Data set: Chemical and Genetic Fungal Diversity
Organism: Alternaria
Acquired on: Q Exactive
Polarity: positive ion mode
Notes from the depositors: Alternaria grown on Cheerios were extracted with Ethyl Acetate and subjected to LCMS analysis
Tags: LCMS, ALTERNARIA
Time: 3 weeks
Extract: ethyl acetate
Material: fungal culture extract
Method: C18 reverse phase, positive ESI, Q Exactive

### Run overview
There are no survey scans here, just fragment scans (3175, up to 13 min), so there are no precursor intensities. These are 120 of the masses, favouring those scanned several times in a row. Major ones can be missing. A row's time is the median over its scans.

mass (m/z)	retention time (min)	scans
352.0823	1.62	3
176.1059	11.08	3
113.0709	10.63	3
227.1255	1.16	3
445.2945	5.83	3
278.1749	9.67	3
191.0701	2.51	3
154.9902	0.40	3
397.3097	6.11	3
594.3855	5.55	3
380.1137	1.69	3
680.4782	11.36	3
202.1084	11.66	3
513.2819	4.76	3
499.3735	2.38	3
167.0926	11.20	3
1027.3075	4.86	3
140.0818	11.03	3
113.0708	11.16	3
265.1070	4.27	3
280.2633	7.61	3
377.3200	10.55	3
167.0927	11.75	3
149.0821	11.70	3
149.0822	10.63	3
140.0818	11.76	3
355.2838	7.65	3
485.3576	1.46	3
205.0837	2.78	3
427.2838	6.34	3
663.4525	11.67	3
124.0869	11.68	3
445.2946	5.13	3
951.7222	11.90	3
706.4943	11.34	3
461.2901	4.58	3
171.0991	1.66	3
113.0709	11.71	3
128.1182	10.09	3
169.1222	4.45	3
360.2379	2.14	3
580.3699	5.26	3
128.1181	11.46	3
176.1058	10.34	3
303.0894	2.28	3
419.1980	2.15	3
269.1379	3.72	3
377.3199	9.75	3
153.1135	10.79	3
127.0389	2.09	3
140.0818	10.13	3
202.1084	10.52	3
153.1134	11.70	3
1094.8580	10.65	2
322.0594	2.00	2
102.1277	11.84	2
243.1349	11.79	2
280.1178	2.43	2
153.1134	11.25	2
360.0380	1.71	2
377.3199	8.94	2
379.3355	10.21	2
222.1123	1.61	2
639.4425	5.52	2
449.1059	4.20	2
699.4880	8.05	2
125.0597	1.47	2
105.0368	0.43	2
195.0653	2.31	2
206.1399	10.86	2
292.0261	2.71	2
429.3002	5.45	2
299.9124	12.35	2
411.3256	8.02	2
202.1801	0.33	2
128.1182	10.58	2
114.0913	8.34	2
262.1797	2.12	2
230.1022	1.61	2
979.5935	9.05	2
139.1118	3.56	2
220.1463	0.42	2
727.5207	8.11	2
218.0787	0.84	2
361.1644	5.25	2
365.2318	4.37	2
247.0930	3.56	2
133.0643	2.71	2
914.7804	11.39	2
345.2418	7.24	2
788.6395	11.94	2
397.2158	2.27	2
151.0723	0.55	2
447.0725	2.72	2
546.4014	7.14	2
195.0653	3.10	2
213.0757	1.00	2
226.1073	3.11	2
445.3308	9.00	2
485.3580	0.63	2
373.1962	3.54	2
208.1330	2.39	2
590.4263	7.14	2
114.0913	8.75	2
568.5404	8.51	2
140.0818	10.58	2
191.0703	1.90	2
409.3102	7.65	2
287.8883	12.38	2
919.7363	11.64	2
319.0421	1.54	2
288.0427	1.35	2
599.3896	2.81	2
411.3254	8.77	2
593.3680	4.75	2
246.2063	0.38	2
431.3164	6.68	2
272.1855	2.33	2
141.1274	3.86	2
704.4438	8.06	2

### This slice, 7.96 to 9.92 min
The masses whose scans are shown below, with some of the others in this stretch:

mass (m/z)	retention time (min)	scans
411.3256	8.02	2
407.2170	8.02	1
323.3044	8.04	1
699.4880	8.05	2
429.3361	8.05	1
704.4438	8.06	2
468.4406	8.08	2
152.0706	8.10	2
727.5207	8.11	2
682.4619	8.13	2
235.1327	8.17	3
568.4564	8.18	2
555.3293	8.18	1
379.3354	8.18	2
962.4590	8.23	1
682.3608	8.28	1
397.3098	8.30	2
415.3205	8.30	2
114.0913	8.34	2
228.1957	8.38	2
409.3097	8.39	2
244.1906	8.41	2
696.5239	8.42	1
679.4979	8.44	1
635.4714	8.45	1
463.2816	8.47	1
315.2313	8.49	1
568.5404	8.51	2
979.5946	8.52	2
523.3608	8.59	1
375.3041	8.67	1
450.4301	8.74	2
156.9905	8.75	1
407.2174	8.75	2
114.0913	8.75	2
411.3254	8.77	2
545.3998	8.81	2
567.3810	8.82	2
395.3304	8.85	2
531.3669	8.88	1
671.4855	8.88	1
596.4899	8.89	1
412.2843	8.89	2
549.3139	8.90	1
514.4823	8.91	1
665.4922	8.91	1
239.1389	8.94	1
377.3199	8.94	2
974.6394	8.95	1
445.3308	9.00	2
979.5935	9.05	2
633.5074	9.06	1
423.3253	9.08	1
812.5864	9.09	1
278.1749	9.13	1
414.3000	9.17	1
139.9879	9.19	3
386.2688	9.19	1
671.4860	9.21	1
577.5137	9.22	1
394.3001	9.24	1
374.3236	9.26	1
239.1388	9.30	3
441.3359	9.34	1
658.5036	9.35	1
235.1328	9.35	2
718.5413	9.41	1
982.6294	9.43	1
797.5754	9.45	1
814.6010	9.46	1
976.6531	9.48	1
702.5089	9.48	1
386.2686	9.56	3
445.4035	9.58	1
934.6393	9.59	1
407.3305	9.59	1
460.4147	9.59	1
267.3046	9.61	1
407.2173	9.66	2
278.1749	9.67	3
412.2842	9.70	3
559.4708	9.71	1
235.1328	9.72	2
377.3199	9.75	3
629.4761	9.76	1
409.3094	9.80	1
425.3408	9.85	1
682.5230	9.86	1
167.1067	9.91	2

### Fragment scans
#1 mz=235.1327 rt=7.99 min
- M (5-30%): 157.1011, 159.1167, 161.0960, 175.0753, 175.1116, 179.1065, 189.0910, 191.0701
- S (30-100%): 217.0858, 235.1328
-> The ion is C14H19O3+. Estimated probability 0.99.
Assigned peaks:
- 157.1011 C12H13+ loss of C2H6O3
- 159.1167 C12H15+ loss of C2H4O3
- 161.0960 C11H13O+ loss of C3H6O2
- 175.0753 C11H11O2+ loss of C3H8O
- 175.1116 C12H15O+ loss of C2H4O2
- 179.1065 C11H15O2+ loss of C3H4O
- 189.0910 C12H13O2+ loss of C2H6O
- 191.0701 C11H11O3+ loss of C3H8
- 235.1328 C14H19O3+ (precursor)

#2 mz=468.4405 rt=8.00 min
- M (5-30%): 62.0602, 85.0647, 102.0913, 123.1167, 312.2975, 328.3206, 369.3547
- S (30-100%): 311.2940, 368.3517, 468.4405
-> Likely CCCCCCCCCCCCCCCCCC(=O)OCCN1C(C)(C)CC(O)CC1(C)C or a close isomer (C29H57NO3, [M+H]+). Estimated probability 0.71. Likely class: Fatty Acyls.
Assigned peaks:
- 62.0602 C2H8NO+
- 85.0647 C5H9O+
- 102.0913 C5H12NO+
- 123.1167 C9H15+
- 311.2940 C20H39O2+
- 328.3206 C20H42NO2+
- 368.3517 C23H46NO2+
- 468.4405 C29H58NO3+ (precursor)

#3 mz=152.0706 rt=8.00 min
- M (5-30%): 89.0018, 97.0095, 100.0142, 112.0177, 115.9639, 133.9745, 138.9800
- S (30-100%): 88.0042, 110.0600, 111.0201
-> Ion formula probably C8H10NO2+. Some main peaks are unassigned, so the spectrum may be mixed.

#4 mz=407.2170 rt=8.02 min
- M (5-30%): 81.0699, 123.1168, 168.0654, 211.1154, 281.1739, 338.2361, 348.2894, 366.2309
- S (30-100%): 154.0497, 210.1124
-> Fragments with one fitting formula: 168.0654 C8H10NO3+, 154.0497 C7H8NO3+, 123.1168 C9H15+, 81.0699 C6H9+. Candidate ion formulas, none certain: C21H31N2O6+ 0.31.

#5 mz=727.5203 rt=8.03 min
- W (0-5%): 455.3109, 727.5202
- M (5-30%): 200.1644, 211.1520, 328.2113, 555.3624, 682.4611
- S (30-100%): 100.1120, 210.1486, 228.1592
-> Ion formula probably C38H71N4O9+. Estimated probability 0.59.
Assigned peaks:
- 100.1120 C6H14N+
- 200.1644 C11H22NO2+
- 210.1486 C12H20NO2+
- 228.1592 C12H22NO3+
- 328.2113 C17H30NO5+
- 455.3109 C24H43N2O6+
- 555.3624 C29H51N2O8+
- 682.4611 C36H64N3O9+ loss of C2H7N
- 727.5202 C38H71N4O9+ (precursor)

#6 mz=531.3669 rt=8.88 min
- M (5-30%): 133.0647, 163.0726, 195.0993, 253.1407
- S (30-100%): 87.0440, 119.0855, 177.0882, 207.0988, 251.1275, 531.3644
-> Fragments with one fitting formula: 119.0855 C9H11+, 87.0440 C4H7O2+.

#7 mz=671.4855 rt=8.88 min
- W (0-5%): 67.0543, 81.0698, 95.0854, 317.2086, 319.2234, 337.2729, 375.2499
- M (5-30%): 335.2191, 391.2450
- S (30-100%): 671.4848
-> Ion formula probably C39H68NaO7+.
Assigned peaks:
- 67.0543 C5H7+
- 81.0698 C6H9+
- 95.0854 C7H11+
- 317.2086 C18H30NaO3+
- 319.2234 C18H32NaO3+
- 335.2191 C18H32NaO4+
- 337.2729 C21H37O3+
- 375.2499 C21H36NaO4+
- 391.2450 C21H36NaO5+
- 671.4848 C39H68NaO7+ (precursor)

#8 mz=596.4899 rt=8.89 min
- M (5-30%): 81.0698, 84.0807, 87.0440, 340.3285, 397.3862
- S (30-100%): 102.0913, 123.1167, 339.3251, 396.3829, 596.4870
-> C35H66NO6+; most likely C35H65NO6 as [M+H]+. No structure assigned. Estimated probability 0.79. Likely class: Fatty Acyls.
Assigned peaks:
- 81.0698 C6H9+
- 84.0807 C5H10N+
- 87.0440 C4H7O2+
- 102.0913 C5H12NO+
- 123.1167 C9H15+
- 339.3251 C22H43O2+
- 396.3829 C25H50NO2+
- 596.4870 C35H66NO6+ (precursor)
Possible structures for C35H65NO6 [M+H]+ (probability):
- 15% CCCCCCCCCCCCCCCCCCCC(=O)OCCN1C(C)(C)CC(OC(=O)CCC(=O)O)CC1(C)C (in silico)
- 85% none of these

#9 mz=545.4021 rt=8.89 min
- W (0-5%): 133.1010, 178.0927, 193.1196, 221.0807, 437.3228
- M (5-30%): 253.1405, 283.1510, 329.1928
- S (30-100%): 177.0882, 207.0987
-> Ion formula probably C28H58NaO8+. This ion alone may not settle the call. Estimated probability 0.59.
Assigned peaks:
- 329.1928 C15H30NaO6+

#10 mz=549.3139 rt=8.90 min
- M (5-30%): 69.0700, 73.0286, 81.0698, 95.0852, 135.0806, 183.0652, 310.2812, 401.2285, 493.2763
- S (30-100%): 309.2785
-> Fragments with one fitting formula: 135.0806 C9H11O+, 95.0852 C7H11+, 81.0698 C6H9+, 73.0286 C3H5O2+, 69.0700 C5H9+.

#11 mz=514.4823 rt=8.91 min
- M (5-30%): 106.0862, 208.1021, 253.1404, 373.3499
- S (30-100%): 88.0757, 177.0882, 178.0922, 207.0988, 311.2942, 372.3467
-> Ion formula probably C31H64NO4+. This ion alone may not settle the call. Estimated probability 0.81.
Assigned peaks:
- 88.0757 C4H10NO+
- 106.0862 C4H12NO2+
- 311.2942 C20H39O2+
- 372.3467 C22H46NO3+

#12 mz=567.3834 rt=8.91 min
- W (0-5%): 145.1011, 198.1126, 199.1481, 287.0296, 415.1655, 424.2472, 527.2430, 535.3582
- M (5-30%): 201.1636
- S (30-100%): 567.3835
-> Precursor loses CH4O to 535.3582. Fragments with one fitting formula: 145.1011 C11H13+.

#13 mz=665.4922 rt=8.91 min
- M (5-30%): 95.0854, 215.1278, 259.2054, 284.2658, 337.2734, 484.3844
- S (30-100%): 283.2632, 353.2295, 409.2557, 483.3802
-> Fragments with one fitting formula: 95.0854 C7H11+.

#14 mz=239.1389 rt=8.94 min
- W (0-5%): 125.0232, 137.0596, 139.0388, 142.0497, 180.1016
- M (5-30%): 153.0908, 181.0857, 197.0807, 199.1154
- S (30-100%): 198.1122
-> Ion formula probably C12H19N2O3+. Estimated probability 0.87.
Assigned peaks:
- 125.0232 C6H5O3+
- 137.0596 C8H9O2+
- 142.0497 C6H8NO3+ loss of C6H11N
- 153.0908 C9H13O2+ loss of C3H6N2O
- 181.0857 C10H13O3+ loss of C2H6N2
- 198.1122 C10H16NO3+ loss of C2H3N

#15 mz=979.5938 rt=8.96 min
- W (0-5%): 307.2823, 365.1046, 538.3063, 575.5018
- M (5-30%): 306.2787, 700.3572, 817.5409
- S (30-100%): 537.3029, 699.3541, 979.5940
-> Precursor loses C6H10O5 to 817.5409.

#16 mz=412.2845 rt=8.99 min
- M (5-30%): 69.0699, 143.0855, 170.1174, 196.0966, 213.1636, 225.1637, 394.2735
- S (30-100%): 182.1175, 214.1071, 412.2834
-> The ion is C26H38NO3+. Estimated probability 0.99. Likely class: Prenol lipids.
Assigned peaks:
- 69.0699 C5H9+
- 143.0855 C11H11+
- 170.1174 C9H16NO2+
- 182.1175 C10H16NO2+
- 196.0966 C10H14NO3+
- 213.1636 C16H21+
- 225.1637 C17H21+
- 394.2735 C26H36NO2+ loss of H2O
- 412.2834 C26H38NO3+ (precursor)

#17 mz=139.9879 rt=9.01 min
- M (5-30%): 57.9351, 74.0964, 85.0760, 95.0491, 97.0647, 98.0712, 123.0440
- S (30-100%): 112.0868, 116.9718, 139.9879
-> Unassigned.

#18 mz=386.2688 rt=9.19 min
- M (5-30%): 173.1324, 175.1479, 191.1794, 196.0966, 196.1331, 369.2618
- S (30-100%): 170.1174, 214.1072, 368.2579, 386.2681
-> C24H36NO3+; most likely C24H35NO3 as [M+H]+. No structure assigned. Estimated probability 0.92.
Assigned peaks:
- 170.1174 C9H16NO2+
- 173.1324 C13H17+
- 175.1479 C13H19+
- 191.1794 C14H23+
- 196.0966 C10H14NO3+
- 196.1331 C11H18NO2+
- 368.2579 C24H34NO2+ loss of H2O
- 386.2681 C24H36NO3+ (precursor)

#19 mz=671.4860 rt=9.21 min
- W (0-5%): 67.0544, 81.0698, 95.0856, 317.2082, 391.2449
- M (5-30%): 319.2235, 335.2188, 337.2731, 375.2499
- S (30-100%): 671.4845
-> Ion formula probably C39H68NaO7+.
Assigned peaks:
- 67.0544 C5H7+
- 81.0698 C6H9+
- 95.0856 C7H11+
- 317.2082 C18H30NaO3+
- 319.2235 C18H32NaO3+
- 335.2188 C18H32NaO4+
- 337.2731 C21H37O3+
- 375.2499 C21H36NaO4+
- 391.2449 C21H36NaO5+
- 671.4845 C39H68NaO7+ (precursor)

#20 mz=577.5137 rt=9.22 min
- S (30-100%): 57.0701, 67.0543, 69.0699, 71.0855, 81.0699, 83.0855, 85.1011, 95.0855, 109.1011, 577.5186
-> Ion formula probably C35H70NaO4+.
Assigned peaks:
- 57.0701 C4H9+
- 67.0543 C5H7+
- 69.0699 C5H9+
- 71.0855 C5H11+
- 81.0699 C6H9+
- 83.0855 C6H11+
- 85.1011 C6H13+
- 95.0855 C7H11+
- 109.1011 C8H13+
- 577.5186 C35H70NaO4+ (precursor)

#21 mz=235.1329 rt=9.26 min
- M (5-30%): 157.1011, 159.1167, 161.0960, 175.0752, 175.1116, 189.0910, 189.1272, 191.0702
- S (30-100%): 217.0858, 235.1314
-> Ion formula probably C14H19O3+. Estimated probability 0.80.
Assigned peaks:
- 157.1011 C12H13+ loss of C2H6O3
- 159.1167 C12H15+ loss of C2H4O3
- 161.0960 C11H13O+ loss of C3H6O2
- 175.0752 C11H11O2+ loss of C3H8O
- 175.1116 C12H15O+ loss of C2H4O2
- 189.0910 C12H13O2+ loss of C2H6O
- 189.1272 C13H17O+ loss of CH2O2
- 191.0702 C11H11O3+ loss of C3H8
- 235.1314 C14H19O3+ (precursor)
Possible structures for C14H18O3 [M+H]+ (probability):
- 14% CC1=CC2C(C(C)C)CC1C1C(=O)OC(=O)C21
- 5% COC(=O)C1=C2CCCCC2(C)C(C)=CC1=O
- 81% none of these

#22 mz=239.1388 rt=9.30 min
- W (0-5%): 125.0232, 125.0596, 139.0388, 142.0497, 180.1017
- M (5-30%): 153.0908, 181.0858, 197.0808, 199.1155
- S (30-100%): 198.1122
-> Ion formula probably C12H19N2O3+. Estimated probability 0.87.
Assigned peaks:
- 125.0232 C6H5O3+
- 142.0497 C6H8NO3+ loss of C6H11N
- 153.0908 C9H13O2+ loss of C3H6N2O
- 181.0858 C10H13O3+ loss of C2H6N2
- 198.1122 C10H16NO3+ loss of C2H3N

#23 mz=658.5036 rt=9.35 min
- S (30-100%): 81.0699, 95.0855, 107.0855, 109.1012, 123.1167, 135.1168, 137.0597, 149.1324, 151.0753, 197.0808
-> Level 4: C40H68NO6+.
Assigned peaks:
- 81.0699 C6H9+
- 95.0855 C7H11+
- 107.0855 C8H11+
- 109.1012 C8H13+
- 123.1167 C9H15+
- 135.1168 C10H15+
- 137.0597 C8H9O2+
- 149.1324 C11H17+
- 151.0753 C9H11O2+
- 197.0808 C10H13O4+

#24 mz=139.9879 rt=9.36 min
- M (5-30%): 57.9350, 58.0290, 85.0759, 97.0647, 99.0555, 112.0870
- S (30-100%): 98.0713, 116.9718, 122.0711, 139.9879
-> No confident match or formula.

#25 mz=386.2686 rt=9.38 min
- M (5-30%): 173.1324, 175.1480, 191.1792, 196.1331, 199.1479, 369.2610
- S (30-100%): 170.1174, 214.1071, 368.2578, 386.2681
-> C24H36NO3+; most likely C24H35NO3 as [M+H]+. No structure assigned. Estimated probability 0.92.
Assigned peaks:
- 170.1174 C9H16NO2+
- 173.1324 C13H17+
- 175.1480 C13H19+
- 191.1792 C14H23+
- 196.1331 C11H18NO2+
- 199.1479 C15H19+
- 368.2578 C24H34NO2+ loss of H2O
- 386.2681 C24H36NO3+ (precursor)

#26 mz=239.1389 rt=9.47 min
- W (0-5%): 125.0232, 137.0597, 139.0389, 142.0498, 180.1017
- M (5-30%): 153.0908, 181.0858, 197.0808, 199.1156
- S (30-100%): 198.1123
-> Ion formula probably C12H19N2O3+. Estimated probability 0.87.
Assigned peaks:
- 125.0232 C6H5O3+
- 142.0498 C6H8NO3+ loss of C6H11N
- 153.0908 C9H13O2+ loss of C3H6N2O
- 181.0858 C10H13O3+ loss of C2H6N2
- 198.1123 C10H16NO3+ loss of C2H3N

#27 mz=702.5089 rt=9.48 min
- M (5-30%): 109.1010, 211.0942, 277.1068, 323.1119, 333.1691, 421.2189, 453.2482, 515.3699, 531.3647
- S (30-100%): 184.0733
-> Lipid: PC 30:2 (C38H72NO8P, [M+H]+).
Assigned peaks:
- 109.1010 C8H13+
- 184.0733 C5H15NO4P+
- 277.1068 C15H17O5+
- 333.1691 C19H25O5+
- 515.3699 C25H56O8P+

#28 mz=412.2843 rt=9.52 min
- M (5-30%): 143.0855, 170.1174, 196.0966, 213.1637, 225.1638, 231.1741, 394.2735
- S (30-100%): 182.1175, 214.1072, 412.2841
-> The ion is C26H38NO3+. Estimated probability 0.99. Likely class: Prenol lipids.
Assigned peaks:
- 143.0855 C11H11+
- 170.1174 C9H16NO2+
- 182.1175 C10H16NO2+
- 196.0966 C10H14NO3+
- 213.1637 C16H21+
- 225.1638 C17H21+
- 231.1741 C16H23O+
- 394.2735 C26H36NO2+ loss of H2O
- 412.2841 C26H38NO3+ (precursor)

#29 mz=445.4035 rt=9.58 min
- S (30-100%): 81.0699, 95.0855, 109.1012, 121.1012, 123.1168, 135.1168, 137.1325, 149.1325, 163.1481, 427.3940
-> C30H53O2+; most likely C30H52O2 as [M+H]+. No structure assigned. Estimated probability 0.73.
Assigned peaks:
- 81.0699 C6H9+
- 95.0855 C7H11+
- 109.1012 C8H13+
- 121.1012 C9H13+
- 123.1168 C9H15+
- 135.1168 C10H15+
- 137.1325 C10H17+
- 149.1325 C11H17+
- 163.1481 C12H19+
- 427.3940 C30H51O+ loss of H2O

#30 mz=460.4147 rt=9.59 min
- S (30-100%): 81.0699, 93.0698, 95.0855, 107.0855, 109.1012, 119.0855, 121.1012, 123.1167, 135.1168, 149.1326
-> C30H54NO2+; most likely C30H50O2 as [M+NH4]+. No structure assigned. Estimated probability 0.94. Likely class: Prenol lipids.
Assigned peaks:
- 81.0699 C6H9+
- 93.0698 C7H9+
- 95.0855 C7H11+
- 107.0855 C8H11+
- 109.1012 C8H13+
- 119.0855 C9H11+
- 121.1012 C9H13+
- 123.1167 C9H15+
- 135.1168 C10H15+
- 149.1326 C11H17+
Possible structures for C30H50O2 [M+NH4]+ (probability):
- 20% diepoxysqualene, CC(=CCCC=C(C)CCC=C(C)CCC1OC1(C)C)CCC=C(C)CCC1OC1(C)C
- 3% CC(=CCCC=C(C)CCC1OC1(C)C)CCC=C(C)CCC=C(C)CCC1OC1(C)C
- 77% none of these

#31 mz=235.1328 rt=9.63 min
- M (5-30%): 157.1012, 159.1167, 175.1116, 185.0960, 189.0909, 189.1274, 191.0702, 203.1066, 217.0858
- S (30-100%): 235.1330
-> C14H19O3+; most likely C14H18O3 as [M+H]+. No structure assigned. Estimated probability 0.89. Likely class: Pyrans.
Assigned peaks:
- 157.1012 C12H13+ loss of C2H6O3
- 159.1167 C12H15+ loss of C2H4O3
- 175.1116 C12H15O+ loss of C2H4O2
- 185.0960 C13H13O+
- 189.0909 C12H13O2+ loss of C2H6O
- 189.1274 C13H17O+ loss of CH2O2
- 191.0702 C11H11O3+ loss of C3H8
- 203.1066 C13H15O2+ loss of CH4O
- 235.1330 C14H19O3+ (precursor)
Possible structures for C14H18O3 [M+H]+ (probability):
- 28% Phomenin B, CC=C(C)C=C(C)c1cc(OC)c(C)c(=O)o1
- 14% CC=C(C)C=C(C)c1oc(=O)cc(OC)c1C
- 4% CCC=C(C)C=Cc1cc(OC)c(C)c(=O)o1
- 54% none of these

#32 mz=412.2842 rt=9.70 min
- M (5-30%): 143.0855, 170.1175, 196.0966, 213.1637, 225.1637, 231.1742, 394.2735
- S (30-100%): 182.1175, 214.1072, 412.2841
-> The ion is C26H38NO3+. Estimated probability 0.99.
Assigned peaks:
- 143.0855 C11H11+
- 170.1175 C9H16NO2+
- 182.1175 C10H16NO2+
- 196.0966 C10H14NO3+
- 213.1637 C16H21+
- 225.1637 C17H21+
- 231.1742 C16H23O+
- 394.2735 C26H36NO2+ loss of H2O
- 412.2841 C26H38NO3+ (precursor)

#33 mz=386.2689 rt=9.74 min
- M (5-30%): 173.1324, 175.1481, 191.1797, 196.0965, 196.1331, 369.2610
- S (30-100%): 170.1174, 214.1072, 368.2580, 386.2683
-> C24H36NO3+; most likely C24H35NO3 as [M+H]+. No structure assigned. Estimated probability 0.92.
Assigned peaks:
- 170.1174 C9H16NO2+
- 173.1324 C13H17+
- 175.1481 C13H19+
- 191.1797 C14H23+
- 196.0965 C10H14NO3+
- 196.1331 C11H18NO2+
- 368.2580 C24H34NO2+ loss of H2O
- 386.2683 C24H36NO3+ (precursor)

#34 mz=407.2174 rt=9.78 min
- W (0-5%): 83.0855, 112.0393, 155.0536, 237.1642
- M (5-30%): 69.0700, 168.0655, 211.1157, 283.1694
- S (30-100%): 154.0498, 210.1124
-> Candidate ion formulas, none certain: C21H31N2O6+ 0.62. Top candidate: [M+H]+ of C21H30N2O6. If C21H31N2O6+: fragments: 283.1694 C19H23O2+, 210.1124 C11H16NO3+, 168.0655 C8H10NO3+, 154.0498 C7H8NO3+, 112.0393 C5H6NO2+, 69.0700 C5H9+.

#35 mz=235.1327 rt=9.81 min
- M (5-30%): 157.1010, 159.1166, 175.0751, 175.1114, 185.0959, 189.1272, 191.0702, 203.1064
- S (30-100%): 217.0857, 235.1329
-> C14H19O3+; most likely C14H18O3 as [M+H]+. No structure assigned. Estimated probability 0.88. Likely class: Pyrans.
Assigned peaks:
- 157.1010 C12H13+ loss of C2H6O3
- 159.1166 C12H15+ loss of C2H4O3
- 175.0751 C11H11O2+ loss of C3H8O
- 175.1114 C12H15O+ loss of C2H4O2
- 185.0959 C13H13O+
- 189.1272 C13H17O+ loss of CH2O2
- 191.0702 C11H11O3+ loss of C3H8
- 203.1064 C13H15O2+ loss of CH4O
- 235.1329 C14H19O3+ (precursor)
Possible structures for C14H18O3 [M+H]+ (probability):
- 28% Phomenin B, CC=C(C)C=C(C)c1cc(OC)c(C)c(=O)o1
- 14% CC=C(C)C=C(C)c1oc(=O)cc(OC)c1C
- 4% CCC=C(C)C=Cc1cc(OC)c(C)c(=O)o1
- 54% none of these

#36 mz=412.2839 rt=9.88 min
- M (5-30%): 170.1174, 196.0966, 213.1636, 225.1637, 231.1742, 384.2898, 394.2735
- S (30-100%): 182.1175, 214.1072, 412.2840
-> The ion is C26H38NO3+. Estimated probability 0.99. Likely class: Prenol lipids.
Assigned peaks:
- 170.1174 C9H16NO2+
- 182.1175 C10H16NO2+
- 196.0966 C10H14NO3+
- 213.1636 C16H21+
- 225.1637 C17H21+
- 231.1742 C16H23O+
- 384.2898 C25H38NO2+ loss of CO
- 394.2735 C26H36NO2+ loss of H2O
- 412.2840 C26H38NO3+ (precursor)

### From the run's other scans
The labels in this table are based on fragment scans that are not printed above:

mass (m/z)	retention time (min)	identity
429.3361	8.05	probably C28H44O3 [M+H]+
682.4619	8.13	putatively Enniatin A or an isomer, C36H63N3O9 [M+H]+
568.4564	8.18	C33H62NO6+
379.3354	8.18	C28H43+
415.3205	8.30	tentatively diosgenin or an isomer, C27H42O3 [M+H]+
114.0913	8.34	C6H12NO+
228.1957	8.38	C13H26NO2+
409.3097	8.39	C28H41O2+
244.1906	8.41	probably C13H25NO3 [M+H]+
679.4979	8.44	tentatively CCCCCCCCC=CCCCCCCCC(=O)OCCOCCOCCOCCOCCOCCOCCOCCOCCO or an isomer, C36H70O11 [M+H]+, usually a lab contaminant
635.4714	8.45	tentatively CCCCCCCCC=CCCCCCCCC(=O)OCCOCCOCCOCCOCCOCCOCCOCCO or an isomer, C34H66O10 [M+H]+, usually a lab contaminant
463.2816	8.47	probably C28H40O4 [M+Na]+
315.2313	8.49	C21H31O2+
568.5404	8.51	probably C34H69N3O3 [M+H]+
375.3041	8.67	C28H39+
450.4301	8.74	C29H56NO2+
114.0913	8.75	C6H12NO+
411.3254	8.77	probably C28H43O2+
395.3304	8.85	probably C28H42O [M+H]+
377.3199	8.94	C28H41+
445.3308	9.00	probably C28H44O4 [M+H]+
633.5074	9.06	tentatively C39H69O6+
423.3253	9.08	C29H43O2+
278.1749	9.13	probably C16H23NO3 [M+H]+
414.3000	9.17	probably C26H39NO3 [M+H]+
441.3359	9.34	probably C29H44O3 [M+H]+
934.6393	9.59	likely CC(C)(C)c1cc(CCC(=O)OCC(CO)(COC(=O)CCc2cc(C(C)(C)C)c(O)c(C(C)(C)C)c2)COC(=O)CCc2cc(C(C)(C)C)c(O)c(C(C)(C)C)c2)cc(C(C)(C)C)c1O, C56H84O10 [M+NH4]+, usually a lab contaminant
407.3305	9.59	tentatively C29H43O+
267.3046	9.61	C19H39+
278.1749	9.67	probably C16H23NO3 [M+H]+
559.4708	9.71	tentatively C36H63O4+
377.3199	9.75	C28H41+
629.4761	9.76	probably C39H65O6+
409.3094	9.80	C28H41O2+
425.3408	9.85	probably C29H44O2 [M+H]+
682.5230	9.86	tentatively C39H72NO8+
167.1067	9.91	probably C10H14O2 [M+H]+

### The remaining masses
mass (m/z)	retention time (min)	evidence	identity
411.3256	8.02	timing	probably [M+H-H2O]+ of the molecule that gives 429.3361 (C28H44O3)
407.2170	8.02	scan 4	not assigned
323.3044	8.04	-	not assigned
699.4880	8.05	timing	probably [M+NH4]+ of the molecule that gives 682.4619 (putatively Enniatin A or an isomer)
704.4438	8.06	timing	probably [M+Na]+ of the molecule that gives 682.4619 (putatively Enniatin A or an isomer)
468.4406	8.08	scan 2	likely CCCCCCCCCCCCCCCCCC(=O)OCCN1C(C)(C)CC(O)CC1(C)C or an isomer, C29H57NO3 [M+H]+, usually a lab contaminant
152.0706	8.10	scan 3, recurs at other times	tentatively C8H10NO2+ (the spectrum may be mixed) (perhaps background, or a peak's tail)
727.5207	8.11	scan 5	tentatively C38H71N4O9+
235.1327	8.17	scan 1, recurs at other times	C14H19O3+ (perhaps background, or a peak's tail)
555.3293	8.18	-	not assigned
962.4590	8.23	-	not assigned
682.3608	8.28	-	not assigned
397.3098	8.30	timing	probably [M+H-H2O]+ of the molecule that gives 415.3205 (tentatively diosgenin or an isomer)
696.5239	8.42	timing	probably [M+NH4]+ of the molecule that gives 679.4979 (C36H70O11), usually a lab contaminant
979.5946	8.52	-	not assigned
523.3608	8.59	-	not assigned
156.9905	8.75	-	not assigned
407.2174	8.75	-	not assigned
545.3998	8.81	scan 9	tentatively C28H58NaO8+
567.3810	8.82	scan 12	not assigned
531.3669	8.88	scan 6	not assigned
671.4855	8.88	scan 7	tentatively C39H68NaO7+
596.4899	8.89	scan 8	probably C35H65NO6 [M+H]+
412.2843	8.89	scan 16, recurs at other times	C26H38NO3+ (perhaps background, or a peak's tail)
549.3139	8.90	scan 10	not assigned
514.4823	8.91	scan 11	tentatively C31H64NO4+
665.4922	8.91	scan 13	not assigned
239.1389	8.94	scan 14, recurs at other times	tentatively C12H19N2O3+ (perhaps background, or a peak's tail)
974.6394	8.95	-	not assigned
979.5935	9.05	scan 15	not assigned
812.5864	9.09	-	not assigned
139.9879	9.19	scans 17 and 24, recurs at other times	not assigned (perhaps background, or a peak's tail)
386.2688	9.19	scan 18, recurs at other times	probably C24H35NO3 [M+H]+ (perhaps background, or a peak's tail)
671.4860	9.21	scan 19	tentatively C39H68NaO7+
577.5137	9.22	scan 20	tentatively C35H70NaO4+
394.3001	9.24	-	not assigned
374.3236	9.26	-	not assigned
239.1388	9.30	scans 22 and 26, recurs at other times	tentatively C12H19N2O3+ (perhaps background, or a peak's tail)
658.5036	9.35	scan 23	C40H68NO6+
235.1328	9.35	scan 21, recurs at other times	tentatively C14H19O3+ (perhaps background, or a peak's tail)
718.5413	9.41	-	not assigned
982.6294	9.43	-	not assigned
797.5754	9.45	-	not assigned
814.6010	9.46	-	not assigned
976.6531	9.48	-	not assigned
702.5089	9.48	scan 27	PC 30:2, C38H72NO8P [M+H]+
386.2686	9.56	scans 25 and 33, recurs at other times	probably C24H35NO3 [M+H]+ (perhaps background, or a peak's tail)
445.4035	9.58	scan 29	probably C30H52O2 [M+H]+
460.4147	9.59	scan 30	probably C30H50O2 [M+NH4]+
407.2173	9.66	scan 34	not assigned
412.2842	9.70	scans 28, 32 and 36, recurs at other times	C26H38NO3+ (perhaps background, or a peak's tail)
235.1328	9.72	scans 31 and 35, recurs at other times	probably C14H18O3 [M+H]+ (perhaps background, or a peak's tail)

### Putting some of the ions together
- At 8.05 min, 2 masses probably come from one molecule, C28H44O3: 429.3361 [M+H]+ and 411.3256 [M+H-H2O]+.
- At 8.13 min, 3 masses probably come from one molecule, putatively Enniatin A or an isomer (C36H63N3O9): 682.4619 [M+H]+, 704.4438 [M+Na]+ and 699.4880 [M+NH4]+.
- At 8.30 min, 2 masses probably come from one molecule, tentatively diosgenin or an isomer (C27H42O3): 415.3205 [M+H]+ and 397.3098 [M+H-H2O]+.
- At 8.44 min, 2 masses probably come from one molecule, tentatively CCCCCCCCC=CCCCCCCCC(=O)OCCOCCOCCOCCOCCOCCOCCOCCOCCO or an isomer (C36H70O11), usually a lab contaminant: 679.4979 [M+H]+ and 696.5239 [M+NH4]+.